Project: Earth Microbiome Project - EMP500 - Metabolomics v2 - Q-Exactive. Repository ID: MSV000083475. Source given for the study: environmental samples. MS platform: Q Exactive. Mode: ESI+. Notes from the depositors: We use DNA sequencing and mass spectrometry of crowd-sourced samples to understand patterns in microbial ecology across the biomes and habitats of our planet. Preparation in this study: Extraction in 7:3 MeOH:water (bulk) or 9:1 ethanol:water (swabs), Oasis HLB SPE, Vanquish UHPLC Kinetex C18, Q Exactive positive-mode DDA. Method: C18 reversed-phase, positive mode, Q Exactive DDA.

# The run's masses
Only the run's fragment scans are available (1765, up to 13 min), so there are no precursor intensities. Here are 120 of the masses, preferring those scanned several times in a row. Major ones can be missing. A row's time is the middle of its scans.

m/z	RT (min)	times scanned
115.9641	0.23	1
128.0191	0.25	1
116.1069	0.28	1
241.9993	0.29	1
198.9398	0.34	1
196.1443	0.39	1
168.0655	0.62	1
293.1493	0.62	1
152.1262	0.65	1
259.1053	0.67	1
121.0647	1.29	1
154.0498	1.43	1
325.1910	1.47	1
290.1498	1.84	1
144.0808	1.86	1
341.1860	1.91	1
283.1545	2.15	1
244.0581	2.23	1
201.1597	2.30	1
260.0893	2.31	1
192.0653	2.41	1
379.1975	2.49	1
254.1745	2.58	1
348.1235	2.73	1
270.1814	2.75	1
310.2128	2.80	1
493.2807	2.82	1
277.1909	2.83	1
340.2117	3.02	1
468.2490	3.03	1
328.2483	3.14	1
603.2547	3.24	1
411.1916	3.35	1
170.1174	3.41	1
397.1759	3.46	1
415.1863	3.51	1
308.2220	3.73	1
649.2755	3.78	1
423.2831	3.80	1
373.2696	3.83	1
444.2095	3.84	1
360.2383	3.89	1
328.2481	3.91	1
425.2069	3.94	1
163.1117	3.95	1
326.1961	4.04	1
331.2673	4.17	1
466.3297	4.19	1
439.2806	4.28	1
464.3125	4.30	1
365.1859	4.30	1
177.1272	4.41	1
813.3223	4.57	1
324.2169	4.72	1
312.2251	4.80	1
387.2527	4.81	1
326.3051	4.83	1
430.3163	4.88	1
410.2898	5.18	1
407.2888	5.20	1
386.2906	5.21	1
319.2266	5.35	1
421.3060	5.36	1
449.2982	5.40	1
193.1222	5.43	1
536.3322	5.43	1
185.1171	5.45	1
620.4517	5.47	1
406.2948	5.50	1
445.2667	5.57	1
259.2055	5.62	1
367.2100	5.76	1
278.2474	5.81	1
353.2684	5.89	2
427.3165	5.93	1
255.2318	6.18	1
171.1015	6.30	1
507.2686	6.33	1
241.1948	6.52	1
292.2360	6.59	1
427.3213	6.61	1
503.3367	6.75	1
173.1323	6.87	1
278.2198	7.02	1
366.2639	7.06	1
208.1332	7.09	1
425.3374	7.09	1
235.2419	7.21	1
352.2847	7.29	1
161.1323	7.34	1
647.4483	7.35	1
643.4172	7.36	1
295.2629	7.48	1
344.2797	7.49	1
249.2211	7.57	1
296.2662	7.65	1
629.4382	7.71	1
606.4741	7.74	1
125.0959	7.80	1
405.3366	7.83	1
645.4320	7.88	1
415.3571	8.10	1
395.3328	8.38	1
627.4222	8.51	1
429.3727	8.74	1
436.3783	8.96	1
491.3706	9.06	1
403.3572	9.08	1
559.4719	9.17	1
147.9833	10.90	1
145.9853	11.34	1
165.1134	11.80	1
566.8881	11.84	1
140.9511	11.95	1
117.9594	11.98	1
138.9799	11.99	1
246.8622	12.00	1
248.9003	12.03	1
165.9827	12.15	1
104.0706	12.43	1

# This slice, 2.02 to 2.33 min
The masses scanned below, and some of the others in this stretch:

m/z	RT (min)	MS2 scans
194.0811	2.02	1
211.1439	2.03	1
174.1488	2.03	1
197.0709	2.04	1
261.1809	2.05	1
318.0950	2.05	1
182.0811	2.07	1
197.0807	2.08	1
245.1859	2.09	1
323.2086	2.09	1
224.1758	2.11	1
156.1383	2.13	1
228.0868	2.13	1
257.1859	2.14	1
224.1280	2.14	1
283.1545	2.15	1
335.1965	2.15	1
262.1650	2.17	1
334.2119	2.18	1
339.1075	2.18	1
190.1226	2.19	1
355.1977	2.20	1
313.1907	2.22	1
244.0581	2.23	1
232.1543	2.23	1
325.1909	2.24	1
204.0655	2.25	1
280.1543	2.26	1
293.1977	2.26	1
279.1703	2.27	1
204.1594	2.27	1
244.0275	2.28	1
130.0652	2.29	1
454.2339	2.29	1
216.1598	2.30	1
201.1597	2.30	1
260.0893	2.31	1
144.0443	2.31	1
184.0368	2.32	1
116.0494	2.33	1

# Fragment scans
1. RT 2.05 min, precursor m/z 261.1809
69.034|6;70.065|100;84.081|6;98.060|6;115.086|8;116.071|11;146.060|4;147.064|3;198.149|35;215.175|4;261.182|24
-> Ion C12H25N2O4+, likely [M+H]+ of C12H24N2O4; structure open. Likely class: Carboxylic acids and derivatives.
Structure candidates for C12H24N2O4 [M+H]+, most likely first: 0.10 NCCCC(NC(=O)CCCCCCO)C(=O)O (in silico); 0.09 CCCCC(O)CC(=O)NC(CCCN)C(=O)O (in silico); 0.81 something else
Peaks: 261.182 C12H25N2O4+ (precursor); 215.175 C11H23N2O2+ (loss of CH2O2); 198.149 C11H20NO2+ (loss of CH5NO2); 116.071 C5H10NO2+; 115.086 C5H11N2O+; 98.060 C5H8NO+; 84.081 C5H10N+; 70.065 C4H8N+; 69.034 C4H5O+

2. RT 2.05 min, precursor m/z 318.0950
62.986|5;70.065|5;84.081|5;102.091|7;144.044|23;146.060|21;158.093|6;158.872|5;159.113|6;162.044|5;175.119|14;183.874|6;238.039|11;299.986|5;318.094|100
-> Fragments with one fitting formula: 159.113 C7H15N2O2+, 158.093 C6H12N3O2+, 102.091 C5H12NO+, 84.081 C5H10N+, 70.065 C4H8N+.

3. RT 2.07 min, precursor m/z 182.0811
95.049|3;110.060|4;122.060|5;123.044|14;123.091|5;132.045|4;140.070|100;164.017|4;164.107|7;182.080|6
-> Ion formula C9H12NO3+; adduct and structure open.
Peaks: 182.080 C9H12NO3+ (precursor); 140.070 C7H10NO2+ (loss of C2H2O); 123.044 C7H7O2+ (loss of C2H5NO); 122.060 C7H8NO+ (loss of C2H4O2)

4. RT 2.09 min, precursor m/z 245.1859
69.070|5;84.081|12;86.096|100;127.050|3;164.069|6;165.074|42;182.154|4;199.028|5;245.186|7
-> Ion C12H25N2O3+, likely [M+H]+ of C12H24N2O3; structure open. Likely class: Carboxylic acids and derivatives.
Structure candidates for C12H24N2O3 [M+H]+, most likely first: 0.28 Leucylleucine, CC(C)CC(N)C(=O)NC(CC(C)C)C(=O)O; 0.04 H-Leu-Ile-OH, CCC(C)C(NC(=O)C(N)CC(C)C)C(=O)O; 0.68 something else
Peaks: 245.186 C12H25N2O3+ (precursor); 182.154 C11H20NO+ (loss of CH5NO2); 86.096 C5H12N+; 84.081 C5H10N+; 69.070 C5H9+

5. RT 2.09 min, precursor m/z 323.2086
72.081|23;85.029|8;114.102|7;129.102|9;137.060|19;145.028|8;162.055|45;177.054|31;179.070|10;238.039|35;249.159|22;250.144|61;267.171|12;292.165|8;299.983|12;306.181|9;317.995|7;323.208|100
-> Precursor loses CH5N to 292.165. Fragments with one fitting formula: 129.102 C6H13N2O+, 114.102 C5H12N3+, 85.029 C4H5O2+, 72.081 C4H10N+.

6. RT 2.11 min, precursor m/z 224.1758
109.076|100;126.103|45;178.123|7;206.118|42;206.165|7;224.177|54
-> Ion C12H22N3O+, likely [M+H]+ of C12H21N3O; structure open.
Peaks: 224.177 C12H22N3O+ (precursor); 206.165 C12H20N3+ (loss of H2O); 178.123 C11H16NO+ (loss of CH6N2); 126.103 C6H12N3+ (loss of C6H10O); 109.076 C6H9N2+

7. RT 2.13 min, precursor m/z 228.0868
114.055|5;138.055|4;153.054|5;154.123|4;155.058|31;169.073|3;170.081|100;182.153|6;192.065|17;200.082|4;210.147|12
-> Ion C10H14NO5+, likely [M+H]+ of C10H13NO5; structure open. Likely class: Phenols.
Peaks: 192.065 C10H10NO3+ (loss of 2 H2O); 170.081 C8H12NO3+ (loss of C2H2O2); 155.058 C7H9NO3+•; 153.054 C8H9O3+ (loss of C2H5NO2); 114.055 C5H8NO2+

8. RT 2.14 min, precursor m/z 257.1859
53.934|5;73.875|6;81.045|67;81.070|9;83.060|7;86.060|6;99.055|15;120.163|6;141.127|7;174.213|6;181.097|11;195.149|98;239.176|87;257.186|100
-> Ion C13H25N2O3+, likely [M+H]+ of C13H24N2O3; structure open.
Peaks: 257.186 C13H25N2O3+ (precursor); 239.176 C13H23N2O2+ (loss of H2O); 195.149 C11H19N2O+ (loss of C2H6O2); 141.127 C9H17O+; 99.055 C4H7N2O+; 86.060 C4H8NO+; 83.060 C4H7N2+; 81.070 C6H9+; 81.045 C4H5N2+

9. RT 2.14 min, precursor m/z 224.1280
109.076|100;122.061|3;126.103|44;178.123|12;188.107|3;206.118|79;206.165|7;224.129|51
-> Ion formula C12H18NO3+; adduct and structure open. A better scan would help confirm this.

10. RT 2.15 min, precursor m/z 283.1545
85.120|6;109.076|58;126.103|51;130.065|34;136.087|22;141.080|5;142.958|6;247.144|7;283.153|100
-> Candidate ion formulas, none certain: C16H19N4O+, score 0.16. Fragments with one fitting formula: 136.087 C7H10N3+, 130.065 C9H8N+, 126.103 C6H12N3+, 109.076 C6H9N2+.

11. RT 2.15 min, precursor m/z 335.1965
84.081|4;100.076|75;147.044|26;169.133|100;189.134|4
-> Ion C18H27N2O4+, likely [M+H]+ of C18H26N2O4; structure open.
Peaks: 169.133 C9H17N2O+; 147.044 C9H7O2+; 100.076 C5H10NO+

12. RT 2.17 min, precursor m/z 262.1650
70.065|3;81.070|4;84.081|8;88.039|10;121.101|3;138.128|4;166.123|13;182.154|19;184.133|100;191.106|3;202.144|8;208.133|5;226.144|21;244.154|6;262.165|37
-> Ion formula C12H24NO5+; adduct and structure open.
Peaks: 262.165 C12H24NO5+ (precursor); 244.154 C12H22NO4+ (loss of H2O); 226.144 C12H20NO3+ (loss of 2 H2O); 208.133 C12H18NO2+ (loss of 3 H2O); 202.144 C10H20NO3+ (loss of C2H4O2); 184.133 C10H18NO2+ (loss of C2H6O3); 182.154 C11H20NO+ (loss of CH4O4); 166.123 C10H16NO+; 88.039 C3H6NO2+; 84.081 C5H10N+

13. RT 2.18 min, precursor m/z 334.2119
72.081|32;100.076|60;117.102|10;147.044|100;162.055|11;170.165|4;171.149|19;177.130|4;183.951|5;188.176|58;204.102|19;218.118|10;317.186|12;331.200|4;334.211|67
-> Ion formula C18H28N3O3+; adduct and structure open.
Peaks: 334.211 C18H28N3O3+ (precursor); 317.186 C18H25N2O3+ (loss of NH3); 218.118 C13H16NO2+; 204.102 C12H14NO2+; 188.176 C9H22N3O+; 171.149 C9H19N2O+; 170.165 C9H20N3+; 162.055 C9H8NO2+; 147.044 C9H7O2+; 117.102 C5H13N2O+; 100.076 C5H10NO+; 72.081 C4H10N+

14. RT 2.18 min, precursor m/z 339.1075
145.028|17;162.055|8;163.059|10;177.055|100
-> Ion formula C16H19O8+; adduct and structure open.
Peaks: 177.055 C10H9O3+; 145.028 C9H5O2+

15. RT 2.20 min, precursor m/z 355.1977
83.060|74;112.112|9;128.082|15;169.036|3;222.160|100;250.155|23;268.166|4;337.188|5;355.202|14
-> Candidate ion formulas, none certain: C16H27N4O5+, score 0.88. If right, neutral C16H26N4O5, [M+H]+. If C16H27N4O5+: fragments: 337.188 C16H25N4O4+, 250.155 C13H20N3O2+, 222.160 C12H20N3O+, 128.082 C5H10N3O+, 112.112 C7H14N+, 83.060 C4H7N2+.

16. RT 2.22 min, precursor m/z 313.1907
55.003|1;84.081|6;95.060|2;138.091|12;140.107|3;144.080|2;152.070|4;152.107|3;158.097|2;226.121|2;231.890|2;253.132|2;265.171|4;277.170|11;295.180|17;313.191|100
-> Ion formula C19H25N2O2+; adduct and structure open.
Peaks: 313.191 C19H25N2O2+ (precursor); 295.180 C19H23N2O+ (loss of H2O); 277.170 C19H21N2+ (loss of 2 H2O); 158.097 C11H12N+; 152.107 C9H14NO+; 152.070 C8H10NO2+; 144.080 C10H10N+; 140.107 C8H14NO+; 138.091 C8H12NO+; 95.060 C5H7N2+; 84.081 C5H10N+

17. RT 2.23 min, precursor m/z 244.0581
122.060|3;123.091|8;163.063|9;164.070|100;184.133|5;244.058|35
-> Candidate ion formulas, none certain: C11H11NNaO4+, score 0.25.

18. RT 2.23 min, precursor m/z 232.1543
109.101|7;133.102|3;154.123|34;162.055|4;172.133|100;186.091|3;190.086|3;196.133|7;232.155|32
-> Ion formula C11H22NO4+; adduct and structure open.
Peaks: 232.155 C11H22NO4+ (precursor); 196.133 C11H18NO2+ (loss of 2 H2O); 172.133 C9H18NO2+ (loss of C2H4O2); 154.123 C9H16NO+ (loss of C2H6O3); 109.101 C8H13+

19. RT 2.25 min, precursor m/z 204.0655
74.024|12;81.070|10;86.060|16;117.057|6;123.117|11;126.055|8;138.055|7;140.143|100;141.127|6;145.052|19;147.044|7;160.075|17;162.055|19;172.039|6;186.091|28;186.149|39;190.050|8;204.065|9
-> Ion formula probably C11H10NO3+. Some main peaks are unassigned, so the spectrum may be mixed.

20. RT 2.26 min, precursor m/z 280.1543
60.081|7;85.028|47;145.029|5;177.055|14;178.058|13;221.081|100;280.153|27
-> Ion formula C15H22NO4+; adduct and structure open.
Peaks: 280.153 C15H22NO4+ (precursor); 221.081 C12H13O4+ (loss of C3H9N); 177.055 C10H9O3+; 145.029 C9H5O2+; 85.028 C4H5O2+; 60.081 C3H10N+

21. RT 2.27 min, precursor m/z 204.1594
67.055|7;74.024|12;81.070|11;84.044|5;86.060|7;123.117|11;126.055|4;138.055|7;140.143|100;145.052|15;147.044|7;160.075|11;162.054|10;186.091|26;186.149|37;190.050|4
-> Ion C10H22NO3+, likely [M+H]+ of C10H21NO3; structure open.
Peaks: 186.149 C10H20NO2+ (loss of H2O); 140.143 C9H18N+ (loss of CH2O2 + H2O); 123.117 C9H15+; 86.060 C4H8NO+; 84.044 C4H6NO+; 81.070 C6H9+; 74.024 C2H4NO2+; 67.055 C5H7+

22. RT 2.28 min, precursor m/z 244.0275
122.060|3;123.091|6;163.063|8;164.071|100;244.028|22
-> Ion C9H10NO5S+, likely [M+H]+ of C9H9NO5S; structure open. Likely class: Organic sulfuric acids and derivatives.
Structure candidates for C9H9NO5S [M+H]+, most likely first: 0.16 O=C1CCc2cc(OS(=O)(=O)O)ccc2N1 (in silico); 0.84 something else
Peaks: 244.028 C9H10NO5S+ (precursor); 164.071 C9H10NO2+ (loss of SO3)

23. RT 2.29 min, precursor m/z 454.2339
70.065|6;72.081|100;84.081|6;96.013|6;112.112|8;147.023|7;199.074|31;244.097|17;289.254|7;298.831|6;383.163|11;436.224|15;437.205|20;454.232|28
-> Ion formula C25H32N3O5+; adduct and structure open.
Peaks: 454.232 C25H32N3O5+ (precursor); 436.224 C25H30N3O4+ (loss of H2O); 244.097 C14H14NO3+; 199.074 C11H9N3O+•; 112.112 C7H14N+; 84.081 C5H10N+; 72.081 C4H10N+; 70.065 C4H8N+

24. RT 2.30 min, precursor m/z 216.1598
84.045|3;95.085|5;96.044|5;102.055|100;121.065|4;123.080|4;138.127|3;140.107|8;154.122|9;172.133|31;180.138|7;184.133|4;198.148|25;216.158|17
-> Ion formula C11H22NO3+; adduct and structure open.
Peaks: 216.158 C11H22NO3+ (precursor); 198.148 C11H20NO2+ (loss of H2O); 180.138 C11H18NO+ (loss of 2 H2O); 172.133 C9H18NO2+ (loss of C2H4O); 154.122 C9H16NO+ (loss of C2H6O2); 140.107 C8H14NO+ (loss of C3H8O2); 121.065 C8H9O+; 102.055 C4H8NO2+; 96.044 C5H6NO+; 95.085 C7H11+

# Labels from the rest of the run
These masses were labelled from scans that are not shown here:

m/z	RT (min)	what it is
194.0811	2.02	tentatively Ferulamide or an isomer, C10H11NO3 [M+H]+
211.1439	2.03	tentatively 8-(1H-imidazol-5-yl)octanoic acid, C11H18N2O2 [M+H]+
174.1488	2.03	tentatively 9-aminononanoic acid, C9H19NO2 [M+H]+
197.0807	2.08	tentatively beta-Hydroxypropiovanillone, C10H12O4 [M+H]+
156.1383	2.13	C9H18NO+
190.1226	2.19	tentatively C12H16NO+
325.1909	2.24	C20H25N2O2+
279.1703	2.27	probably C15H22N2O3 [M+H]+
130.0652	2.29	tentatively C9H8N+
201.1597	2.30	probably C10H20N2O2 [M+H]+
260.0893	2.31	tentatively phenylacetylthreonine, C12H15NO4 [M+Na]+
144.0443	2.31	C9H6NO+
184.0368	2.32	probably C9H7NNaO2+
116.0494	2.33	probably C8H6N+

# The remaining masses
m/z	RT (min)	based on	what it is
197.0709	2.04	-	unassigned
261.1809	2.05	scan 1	probably C12H24N2O4 [M+H]+
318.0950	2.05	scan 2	unassigned
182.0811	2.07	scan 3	C9H12NO3+
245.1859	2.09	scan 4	probably C12H24N2O3 [M+H]+
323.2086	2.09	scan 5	unassigned
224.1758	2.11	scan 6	probably C12H21N3O [M+H]+
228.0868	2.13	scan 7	probably C10H13NO5 [M+H]+
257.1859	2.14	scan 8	probably C13H24N2O3 [M+H]+
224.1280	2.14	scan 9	probably C12H18NO3+
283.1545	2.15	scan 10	unassigned
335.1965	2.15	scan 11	probably C18H26N2O4 [M+H]+
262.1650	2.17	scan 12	C12H24NO5+
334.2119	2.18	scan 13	C18H28N3O3+
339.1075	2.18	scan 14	C16H19O8+
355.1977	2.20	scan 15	unassigned
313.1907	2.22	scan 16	C19H25N2O2+
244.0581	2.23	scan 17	unassigned
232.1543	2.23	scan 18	C11H22NO4+
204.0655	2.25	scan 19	tentatively C11H10NO3+ (the spectrum may be mixed)
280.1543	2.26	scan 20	C15H22NO4+
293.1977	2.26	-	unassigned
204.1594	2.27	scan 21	probably C10H21NO3 [M+H]+
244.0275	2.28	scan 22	probably C9H9NO5S [M+H]+
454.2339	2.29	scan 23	C25H32N3O5+
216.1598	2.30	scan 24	C11H22NO3+